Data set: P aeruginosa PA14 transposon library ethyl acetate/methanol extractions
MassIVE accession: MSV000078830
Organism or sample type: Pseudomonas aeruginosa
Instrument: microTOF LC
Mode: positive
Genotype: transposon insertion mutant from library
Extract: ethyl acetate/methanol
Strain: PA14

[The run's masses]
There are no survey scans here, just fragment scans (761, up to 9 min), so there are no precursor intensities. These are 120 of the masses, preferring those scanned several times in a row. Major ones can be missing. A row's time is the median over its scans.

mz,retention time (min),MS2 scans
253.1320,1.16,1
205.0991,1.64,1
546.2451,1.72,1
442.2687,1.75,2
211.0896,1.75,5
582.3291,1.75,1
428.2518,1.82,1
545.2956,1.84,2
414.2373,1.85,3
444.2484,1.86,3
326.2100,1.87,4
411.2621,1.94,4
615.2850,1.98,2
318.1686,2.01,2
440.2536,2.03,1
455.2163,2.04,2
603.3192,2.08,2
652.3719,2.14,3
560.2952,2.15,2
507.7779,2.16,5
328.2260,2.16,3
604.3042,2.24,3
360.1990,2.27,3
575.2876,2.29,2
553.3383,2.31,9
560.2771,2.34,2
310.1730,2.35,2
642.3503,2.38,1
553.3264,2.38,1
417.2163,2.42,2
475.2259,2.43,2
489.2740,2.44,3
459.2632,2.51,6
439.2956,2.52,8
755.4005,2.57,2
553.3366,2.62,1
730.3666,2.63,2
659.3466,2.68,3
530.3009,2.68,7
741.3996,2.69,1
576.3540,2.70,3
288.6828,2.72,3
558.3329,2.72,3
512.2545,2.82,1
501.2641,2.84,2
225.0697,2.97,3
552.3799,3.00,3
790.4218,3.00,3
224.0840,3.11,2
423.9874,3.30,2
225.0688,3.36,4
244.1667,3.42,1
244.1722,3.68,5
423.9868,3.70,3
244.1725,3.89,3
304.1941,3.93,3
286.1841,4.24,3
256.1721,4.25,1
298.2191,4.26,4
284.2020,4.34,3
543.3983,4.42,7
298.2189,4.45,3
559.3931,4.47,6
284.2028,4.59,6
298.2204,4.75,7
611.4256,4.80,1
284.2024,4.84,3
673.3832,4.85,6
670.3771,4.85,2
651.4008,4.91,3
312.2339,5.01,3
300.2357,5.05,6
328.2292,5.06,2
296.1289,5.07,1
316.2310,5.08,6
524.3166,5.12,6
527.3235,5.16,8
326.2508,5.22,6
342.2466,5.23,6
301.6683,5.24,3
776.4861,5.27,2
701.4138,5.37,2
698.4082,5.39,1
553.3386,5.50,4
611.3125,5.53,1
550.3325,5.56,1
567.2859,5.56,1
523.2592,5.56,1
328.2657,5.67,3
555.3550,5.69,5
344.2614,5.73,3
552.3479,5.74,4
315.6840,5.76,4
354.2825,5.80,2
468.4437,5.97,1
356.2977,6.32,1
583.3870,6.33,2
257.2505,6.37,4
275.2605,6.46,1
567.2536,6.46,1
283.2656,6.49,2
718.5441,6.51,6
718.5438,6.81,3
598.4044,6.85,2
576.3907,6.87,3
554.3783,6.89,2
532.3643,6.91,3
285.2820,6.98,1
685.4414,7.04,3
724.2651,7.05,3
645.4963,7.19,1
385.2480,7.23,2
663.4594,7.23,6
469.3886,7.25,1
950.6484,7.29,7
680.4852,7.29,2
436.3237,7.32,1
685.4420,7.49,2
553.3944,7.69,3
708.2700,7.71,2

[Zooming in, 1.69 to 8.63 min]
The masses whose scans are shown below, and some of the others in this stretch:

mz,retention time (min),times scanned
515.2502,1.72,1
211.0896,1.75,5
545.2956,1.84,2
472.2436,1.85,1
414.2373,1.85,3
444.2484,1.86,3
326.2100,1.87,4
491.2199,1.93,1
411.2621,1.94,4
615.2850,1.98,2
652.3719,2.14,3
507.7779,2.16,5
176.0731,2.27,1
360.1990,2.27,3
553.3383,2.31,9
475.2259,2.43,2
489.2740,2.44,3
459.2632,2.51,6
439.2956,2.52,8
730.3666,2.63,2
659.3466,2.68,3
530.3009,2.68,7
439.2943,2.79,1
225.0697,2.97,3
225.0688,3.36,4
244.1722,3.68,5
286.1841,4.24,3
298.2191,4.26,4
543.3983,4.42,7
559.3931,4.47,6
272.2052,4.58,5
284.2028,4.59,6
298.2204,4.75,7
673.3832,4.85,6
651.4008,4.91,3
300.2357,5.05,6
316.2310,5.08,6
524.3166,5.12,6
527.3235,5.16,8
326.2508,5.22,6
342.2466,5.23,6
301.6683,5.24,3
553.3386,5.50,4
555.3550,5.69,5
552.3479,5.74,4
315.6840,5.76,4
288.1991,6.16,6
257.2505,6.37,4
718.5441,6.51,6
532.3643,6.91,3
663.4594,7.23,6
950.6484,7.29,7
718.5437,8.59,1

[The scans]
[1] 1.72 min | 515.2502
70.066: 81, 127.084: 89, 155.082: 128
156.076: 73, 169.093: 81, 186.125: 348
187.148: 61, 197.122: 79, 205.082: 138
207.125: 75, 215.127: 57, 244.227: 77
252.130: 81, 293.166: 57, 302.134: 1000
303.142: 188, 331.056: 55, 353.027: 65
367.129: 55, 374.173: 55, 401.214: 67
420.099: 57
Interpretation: Likely formula C21H34N6O9 ([M+H]+, ion C21H35N6O9+). (p = 0.92).
Peak assignments: 70.066 = C4H8N+; 155.082 = C7H11N2O2+; 156.076 = C6H10N3O2+; 186.125 = C8H16N3O2+; 187.148 = C14H19+; 244.227 = C14H30NO2+; 252.130 = C7H18N5O5+; 293.166 = C19H21N2O+; 302.134 = C12H20N3O6+; 331.056 = C10H11N4O9+; 374.173 = C19H24N3O5+
Structure candidates for C21H34N6O9 [M+H]+, most likely first: CC(C)C(NC(=O)C(N)CC(N)=O)C(=O)N1CCCC1C(=O)NCC(=O)NC(CCC(=O)O)C(=O)O (in silico): 21%; none of these: 79%

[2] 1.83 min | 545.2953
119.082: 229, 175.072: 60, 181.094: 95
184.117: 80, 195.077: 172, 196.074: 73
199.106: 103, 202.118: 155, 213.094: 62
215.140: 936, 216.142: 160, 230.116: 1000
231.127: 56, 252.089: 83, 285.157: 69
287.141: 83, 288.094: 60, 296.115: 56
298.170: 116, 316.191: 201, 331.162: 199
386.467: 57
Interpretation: Likely formula C23H40N6O9 ([M+H]+, ion C23H41N6O9+). (p = 0.94). Likely class: Carboxylic acids and derivatives.
Peak assignments: 119.082 = C4H11N2O2+; 181.094 = C4H13N4O4+; 195.077 = C9H11N2O3+; 202.118 = C8H16N3O3+; 215.140 = C10H19N2O3+; 316.191 = C19H26NO3+; 331.162 = C13H23N4O6+
Structure candidates for C23H40N6O9 [M+H]+, most likely first: CC(C)C(NC(=O)C1CCCN1C(=O)C(NC(=O)C(CCC(N)=O)NC(=O)C(N)C(C)O)C(C)O)C(=O)O (in silico): 22%; none of these: 78%

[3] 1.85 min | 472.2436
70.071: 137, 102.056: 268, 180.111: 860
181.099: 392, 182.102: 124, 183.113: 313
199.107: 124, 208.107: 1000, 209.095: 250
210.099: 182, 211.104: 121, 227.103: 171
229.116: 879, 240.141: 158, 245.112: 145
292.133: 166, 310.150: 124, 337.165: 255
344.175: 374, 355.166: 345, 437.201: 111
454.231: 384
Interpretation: Likely formula C20H33N5O8 ([M+H]+, ion C20H34N5O8+). (p = 0.93).
Peak assignments: 102.056 = C4H8NO2+; 183.113 = C9H15N2O2+; 199.107 = C9H15N2O3+; 208.107 = C10H14N3O2+; 209.095 = C15H13O+; 211.104 = C5H15N4O5+; 227.103 = C10H15N2O4+; 240.141 = C16H18NO+; 437.201 = C20H29N4O7+; 454.231 = C20H32N5O7+
Structure candidates for C20H33N5O8 [M+H]+, most likely first: CC(C)C(NC(=O)C(CCC(=O)O)NC(=O)C1CCCN1C(=O)C(N)CCC(N)=O)C(=O)O (in silico): 17%; none of these: 83%

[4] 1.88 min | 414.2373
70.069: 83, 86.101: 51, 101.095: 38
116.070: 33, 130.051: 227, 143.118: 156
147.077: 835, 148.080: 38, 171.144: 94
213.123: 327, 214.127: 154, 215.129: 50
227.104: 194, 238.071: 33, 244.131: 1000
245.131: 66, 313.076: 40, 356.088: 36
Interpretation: Likely formula C18H31N5O6 ([M+H]+, ion C18H32N5O6+). (p = 0.97). Likely class: Polypeptides.
Peak assignments: 130.051 = C5H8NO3+; 143.118 = C7H15N2O+; 147.077 = C5H11N2O3+; 213.123 = C10H17N2O3+
Structure candidates for C18H31N5O6 [M+H]+, most likely first: CCC(C)C(NC(=O)CN)C(=O)N1CCCC1C(=O)NC(CCC(N)=O)C(=O)O (in silico): 12%; CC(C)CC(NC(=O)CN)C(=O)N1CCCC1C(=O)NC(CCC(N)=O)C(=O)O (in silico): 8%; none of these: 80%

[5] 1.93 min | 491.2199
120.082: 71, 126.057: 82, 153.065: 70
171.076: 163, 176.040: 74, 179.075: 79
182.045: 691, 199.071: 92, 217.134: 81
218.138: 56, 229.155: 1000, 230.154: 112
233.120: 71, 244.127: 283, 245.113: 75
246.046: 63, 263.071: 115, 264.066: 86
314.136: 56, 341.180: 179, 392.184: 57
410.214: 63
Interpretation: Likely formula C20H34N4O8S ([M+H]+, ion C20H35N4O8S+). (p = 0.92). Likely class: Polypeptides.
Peak assignments: 126.057 = C6H8NO2+; 153.065 = C7H9N2O2+; 171.076 = C7H11N2O3+; 179.075 = C7H15O3S+; 182.045 = C8H8NO4+; 199.071 = C8H11N2O4+; 218.138 = C10H20NO4+; 229.155 = C11H21N2O3+; 230.154 = C15H20NO+; 233.120 = C11H21O3S+; 244.127 = C10H18N3O4+

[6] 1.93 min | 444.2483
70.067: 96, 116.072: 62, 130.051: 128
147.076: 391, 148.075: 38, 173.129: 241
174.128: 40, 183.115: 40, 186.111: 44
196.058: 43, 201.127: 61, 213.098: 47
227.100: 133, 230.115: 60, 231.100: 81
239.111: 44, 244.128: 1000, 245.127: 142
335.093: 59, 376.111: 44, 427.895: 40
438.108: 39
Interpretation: Likely formula C19H33N5O7 ([M+H]+, ion C19H34N5O7+). (p = 0.94).
Peak assignments: 116.072 = C5H10NO2+; 130.051 = C5H8NO3+; 147.076 = C5H11N2O3+; 173.129 = C8H17N2O2+; 174.128 = C12H16N+; 186.111 = C9H16NO3+; 201.127 = C14H17O+; 230.115 = C9H16N3O4+; 244.128 = C10H18N3O4+; 245.127 = C9H17N4O4+
Structure candidates for C19H33N5O7 [M+H]+, most likely first: CCC(C)C(NC(=O)C(N)CO)C(=O)N1CCCC1C(=O)NC(CCC(N)=O)C(=O)O (in silico): 13%; CC(C)CC(NC(=O)C(N)CO)C(=O)N1CCCC1C(=O)NC(CCC(N)=O)C(=O)O (in silico): 6%; none of these: 81%

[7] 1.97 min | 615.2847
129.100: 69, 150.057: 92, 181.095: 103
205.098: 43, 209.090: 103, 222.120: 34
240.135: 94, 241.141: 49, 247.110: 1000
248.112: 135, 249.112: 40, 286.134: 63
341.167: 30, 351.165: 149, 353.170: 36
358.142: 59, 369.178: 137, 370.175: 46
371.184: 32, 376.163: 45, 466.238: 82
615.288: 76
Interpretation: Likely formula C26H42N6O9S ([M+H]+, ion C26H43N6O9S+). (p = 0.95).
Peak assignments: 205.098 = C11H13N2O2+
Structure candidates for C26H42N6O9S [M+H]+, most likely first: CSCCC(NC(=O)C1CCCN1C(=O)C(CCC(=O)O)NC(=O)C(CCCCN)NC(=O)C1CCC(=O)N1)C(=O)O (in silico): 22%; none of these: 78%

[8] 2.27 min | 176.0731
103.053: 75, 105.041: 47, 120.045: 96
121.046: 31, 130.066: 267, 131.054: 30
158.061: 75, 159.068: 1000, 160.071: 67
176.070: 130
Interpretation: Likely formula C10H9NO2 ([M+H]+, ion C10H10NO2+). (p = 0.96). Likely class: Quinolines and derivatives.
Peak assignments: 103.053 = C8H7+; 120.045 = C7H6NO+; 130.066 = C9H8N+; 158.061 = C10H8NO+; 176.070 = precursor
Structure candidates for C10H9NO2 [M+H]+, most likely first: 1-hydroxy-2-methylquinolin-4-one, Cc1cc(=O)c2ccccc2n1O: 46%; none of these: 54%

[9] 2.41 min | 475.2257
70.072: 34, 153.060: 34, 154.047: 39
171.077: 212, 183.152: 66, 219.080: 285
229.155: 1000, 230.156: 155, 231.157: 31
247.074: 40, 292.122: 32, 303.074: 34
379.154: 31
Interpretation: Likely formula C20H34N4O7S ([M+H]+, ion C20H35N4O7S+). (p = 0.95).
Peak assignments: 171.077 = C7H11N2O3+; 229.155 = C11H21N2O3+
Structure candidates for C20H34N4O7S [M+H]+, most likely first: CCC(C)C(NC(=O)C1CCCN1C(=O)C(CCSC)NC(=O)C(N)CC(=O)O)C(=O)O (in silico): 12%; CSCCC(NC(=O)C(N)CC(=O)O)C(=O)N1CCCC1C(=O)NC(CC(C)C)C(=O)O (in silico): 4%; none of these: 84%

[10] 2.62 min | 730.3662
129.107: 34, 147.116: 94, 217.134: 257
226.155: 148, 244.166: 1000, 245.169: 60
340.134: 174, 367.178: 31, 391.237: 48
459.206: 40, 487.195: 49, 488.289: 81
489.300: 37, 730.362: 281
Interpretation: Likely formula C35H51N7O8S ([M+H]+, ion C35H52N7O8S+). (p = 0.96). Likely class: Polypeptides.
Peak assignments: 147.116 = C11H15+; 217.134 = C13H17N2O+; 226.155 = C11H20N3O2+; 244.166 = C11H22N3O3+; 730.362 = precursor
Structure candidates for C35H51N7O8S [M+H]+, most likely first: CSCCC(NC(=O)C1CCC(=O)N1)C(=O)N1CCCC1C(=O)NC(Cc1ccccc1)C(=O)N1CCCC1C(=O)NC(CCCCN)C(=O)O (in silico): 22%; none of these: 78%

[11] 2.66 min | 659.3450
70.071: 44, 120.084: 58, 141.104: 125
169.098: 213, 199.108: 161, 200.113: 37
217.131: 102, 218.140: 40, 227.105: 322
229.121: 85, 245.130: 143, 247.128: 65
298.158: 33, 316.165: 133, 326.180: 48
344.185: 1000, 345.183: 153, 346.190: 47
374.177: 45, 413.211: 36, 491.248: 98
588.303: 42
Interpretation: Likely formula C32H46N6O9 ([M+H]+, ion C32H47N6O9+). (p = 0.96). Likely class: Carboxylic acids and derivatives.
Peak assignments: 141.104 = C7H13N2O+; 169.098 = C8H13N2O2+; 199.108 = C9H15N2O3+; 316.165 = C17H22N3O3+; 588.303 = C29H42N5O8+
Structure candidates for C32H46N6O9 [M+H]+, most likely first: CC(N)C(=O)N1CCCC1C(=O)NC(Cc1ccccc1)C(=O)N1CCCC1C(=O)NC(CCC(=O)O)C(=O)NC(C(=O)O)C(C)C (in silico): 22%; none of these: 78%

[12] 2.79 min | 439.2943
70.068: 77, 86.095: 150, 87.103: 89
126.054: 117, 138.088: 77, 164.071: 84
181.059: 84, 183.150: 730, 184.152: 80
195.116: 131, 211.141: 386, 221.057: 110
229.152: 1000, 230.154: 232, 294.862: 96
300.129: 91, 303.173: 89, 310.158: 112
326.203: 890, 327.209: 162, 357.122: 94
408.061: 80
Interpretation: Likely formula C22H38N4O5 ([M+H]+, ion C22H39N4O5+). (p = 0.91). Likely class: Polypeptides.
Peak assignments: 86.095 = C5H12N+; 126.054 = C6H8NO2+; 138.088 = C3H12N3O3+; 164.071 = C9H10NO2+; 183.150 = C10H19N2O+; 195.116 = C15H15+; 211.141 = C6H19N4O4+; 221.057 = C10H9N2O4+; 229.152 = C11H21N2O3+
Structure candidates for C22H38N4O5 [M+H]+, most likely first: CC(C)CC(N)C(=O)N1CCCC1C(=O)N1CCCC1C(=O)NC(CC(C)C)C(=O)O: 9%; CCC(C)C(N)C(=O)N1CCCC1C(=O)N1CCCC1C(=O)NC(CC(C)C)C(=O)O (in silico): 7%; CCC(C)C(NC(=O)C1CCCN1C(=O)C1CCCN1C(=O)C(N)CC(C)C)C(=O)O (in silico): 4%; CCC(C)C(N)C(=O)N1CCCC1C(=O)N1CCCC1C(=O)NC(C(=O)O)C(C)CC (in silico): 4%; none of these: 76%

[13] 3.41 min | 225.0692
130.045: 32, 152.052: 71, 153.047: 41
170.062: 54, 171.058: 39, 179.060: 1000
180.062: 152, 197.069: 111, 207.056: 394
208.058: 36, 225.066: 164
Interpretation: [M+H]+ of C13H8N2O2: phenazine-1-carboxylic acid, O=C(O)c1cccc2nc3ccccc3nc12. (p = 0.95).
Peak assignments: 170.062 = C11H8NO+; 179.060 = C12H7N2+; 197.069 = C12H9N2O+; 207.056 = C13H7N2O+; 225.066 = precursor
Structure candidates for C13H8N2O2 [M+H]+, most likely first: phenazine-1-carboxylic acid, O=C(O)c1cccc2nc3ccccc3nc12: 95%; none of these: 5%

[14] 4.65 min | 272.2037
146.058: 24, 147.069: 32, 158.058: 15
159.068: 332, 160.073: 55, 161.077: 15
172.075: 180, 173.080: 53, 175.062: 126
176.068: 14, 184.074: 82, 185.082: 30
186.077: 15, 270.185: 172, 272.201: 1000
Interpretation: Likely formula C18H25NO ([M+H]+, ion C18H26NO+). (p = 0.98). Likely class: Quinolines and derivatives.
Peak assignments: 172.075 = C11H10NO+; 272.201 = precursor

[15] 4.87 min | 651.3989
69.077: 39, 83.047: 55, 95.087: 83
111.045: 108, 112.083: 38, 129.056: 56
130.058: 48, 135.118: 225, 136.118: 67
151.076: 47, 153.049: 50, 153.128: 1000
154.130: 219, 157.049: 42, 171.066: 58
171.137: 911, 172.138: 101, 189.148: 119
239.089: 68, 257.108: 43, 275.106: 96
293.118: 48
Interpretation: Ion formula C32H59O13+; adduct and structure open. (p = 1.00). Likely class: Fatty Acyls.
Peak assignments: 95.087 = C7H11+; 111.045 = C6H7O2+; 129.056 = C6H9O3+; 135.118 = C10H15+; 151.076 = C9H11O2+; 153.128 = C10H17O+; 157.049 = C7H9O4+; 171.066 = C8H11O4+; 171.137 = C10H19O2+; 189.148 = C10H21O3+; 239.089 = C12H15O5+; 275.106 = C19H15O2+; 293.118 = C19H17O3+

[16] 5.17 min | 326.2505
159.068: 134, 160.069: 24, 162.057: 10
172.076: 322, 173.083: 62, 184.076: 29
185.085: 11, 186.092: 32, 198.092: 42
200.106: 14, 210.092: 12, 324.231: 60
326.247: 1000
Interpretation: Likely formula C22H31NO ([M+H]+, ion C22H32NO+). (p = 0.97). Likely class: Quinolines and derivatives.
Peak assignments: 172.076 = C11H10NO+; 184.076 = C12H10NO+; 186.092 = C12H12NO+; 198.092 = C13H12NO+; 200.106 = C13H14NO+; 326.247 = precursor

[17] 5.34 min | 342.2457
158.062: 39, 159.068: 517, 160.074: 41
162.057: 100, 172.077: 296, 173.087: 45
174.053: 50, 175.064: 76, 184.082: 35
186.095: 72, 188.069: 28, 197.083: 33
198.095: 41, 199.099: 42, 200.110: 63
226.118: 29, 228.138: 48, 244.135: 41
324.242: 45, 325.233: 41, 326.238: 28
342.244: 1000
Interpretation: Likely formula C22H31NO2 ([M+H]+, ion C22H32NO2+). (p = 0.93).
Peak assignments: 172.077 = C11H10NO+; 188.069 = C11H10NO2+; 228.138 = C15H18NO+; 244.135 = C15H18NO2+; 342.244 = precursor

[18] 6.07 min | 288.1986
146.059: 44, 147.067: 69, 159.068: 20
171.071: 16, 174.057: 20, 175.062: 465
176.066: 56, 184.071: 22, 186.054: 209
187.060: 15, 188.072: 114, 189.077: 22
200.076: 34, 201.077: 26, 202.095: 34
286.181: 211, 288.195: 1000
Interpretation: Ion formula C18H26NO2+; adduct and structure open. (p = 1.00). Likely class: Quinolines and derivatives.
Peak assignments: 146.059 = C9H8NO+; 174.057 = C10H8NO2+; 188.072 = C11H10NO2+; 288.195 = precursor

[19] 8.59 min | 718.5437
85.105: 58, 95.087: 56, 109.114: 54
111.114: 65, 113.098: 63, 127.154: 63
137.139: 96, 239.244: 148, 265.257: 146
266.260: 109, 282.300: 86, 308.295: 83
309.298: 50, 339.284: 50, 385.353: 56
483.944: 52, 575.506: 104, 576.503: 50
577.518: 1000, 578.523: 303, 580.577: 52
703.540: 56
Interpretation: Ion formula C39H77NO8P+; adduct and structure open. (p = 0.98). Likely class: Glycerophospholipids.
Peak assignments: 95.087 = C7H11+; 113.098 = C7H13O+; 308.295 = C20H38NO+; 575.506 = C37H67O4+; 577.518 = C37H69O4+

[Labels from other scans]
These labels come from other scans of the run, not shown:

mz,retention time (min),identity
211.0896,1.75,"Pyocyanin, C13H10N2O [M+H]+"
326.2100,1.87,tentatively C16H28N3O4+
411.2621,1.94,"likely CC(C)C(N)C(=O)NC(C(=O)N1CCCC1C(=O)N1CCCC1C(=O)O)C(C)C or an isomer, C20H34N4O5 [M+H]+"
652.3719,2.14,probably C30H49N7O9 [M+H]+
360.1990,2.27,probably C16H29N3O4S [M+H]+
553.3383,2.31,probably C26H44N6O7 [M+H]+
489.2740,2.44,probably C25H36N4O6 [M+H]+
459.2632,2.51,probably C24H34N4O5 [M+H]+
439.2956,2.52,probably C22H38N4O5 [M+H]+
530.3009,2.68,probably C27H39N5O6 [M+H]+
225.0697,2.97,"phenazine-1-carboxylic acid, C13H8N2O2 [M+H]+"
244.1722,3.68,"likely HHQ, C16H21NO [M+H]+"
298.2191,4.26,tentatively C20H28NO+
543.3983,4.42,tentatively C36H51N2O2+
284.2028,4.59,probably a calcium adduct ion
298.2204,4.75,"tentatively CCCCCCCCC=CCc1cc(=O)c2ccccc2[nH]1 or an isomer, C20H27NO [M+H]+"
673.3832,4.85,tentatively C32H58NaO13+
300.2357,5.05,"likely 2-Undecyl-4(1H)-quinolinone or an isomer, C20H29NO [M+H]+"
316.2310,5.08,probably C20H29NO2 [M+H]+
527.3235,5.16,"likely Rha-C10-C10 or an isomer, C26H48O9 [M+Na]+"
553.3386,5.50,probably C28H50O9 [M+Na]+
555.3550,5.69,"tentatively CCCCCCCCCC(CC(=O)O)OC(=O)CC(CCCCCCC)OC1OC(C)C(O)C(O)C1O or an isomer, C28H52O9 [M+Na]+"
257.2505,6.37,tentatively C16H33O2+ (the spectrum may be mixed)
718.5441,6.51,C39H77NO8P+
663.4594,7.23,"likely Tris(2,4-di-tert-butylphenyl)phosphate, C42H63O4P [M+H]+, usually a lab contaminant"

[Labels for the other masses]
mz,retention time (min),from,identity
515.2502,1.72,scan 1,probably C21H34N6O9 [M+H]+
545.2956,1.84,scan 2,probably C23H40N6O9 [M+H]+
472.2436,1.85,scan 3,probably C20H33N5O8 [M+H]+
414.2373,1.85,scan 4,probably C18H31N5O6 [M+H]+
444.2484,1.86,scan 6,probably C19H33N5O7 [M+H]+
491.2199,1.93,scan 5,probably C20H34N4O8S [M+H]+
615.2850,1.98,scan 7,probably C26H42N6O9S [M+H]+
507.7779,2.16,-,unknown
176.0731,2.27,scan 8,probably C10H9NO2 [M+H]+
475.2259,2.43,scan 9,probably C20H34N4O7S [M+H]+
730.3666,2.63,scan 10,probably C35H51N7O8S [M+H]+
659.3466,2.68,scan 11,probably C32H46N6O9 [M+H]+
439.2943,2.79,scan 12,probably C22H38N4O5 [M+H]+
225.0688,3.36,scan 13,"phenazine-1-carboxylic acid, C13H8N2O2 [M+H]+"
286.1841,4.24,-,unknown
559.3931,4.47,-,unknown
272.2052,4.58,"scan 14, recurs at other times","probably C18H25NO [M+H]+ (perhaps background, or a peak's tail)"
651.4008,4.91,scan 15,C32H59O13+
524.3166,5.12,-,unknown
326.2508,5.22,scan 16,probably C22H31NO [M+H]+
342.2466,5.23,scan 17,probably C22H31NO2 [M+H]+
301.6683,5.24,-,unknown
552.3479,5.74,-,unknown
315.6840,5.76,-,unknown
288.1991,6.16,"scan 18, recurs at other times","C18H26NO2+ (perhaps background, or a peak's tail)"
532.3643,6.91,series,"likely an ethoxylated polymer, one of a series with steps of C2H4O"
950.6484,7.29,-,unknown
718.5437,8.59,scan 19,C39H77NO8P+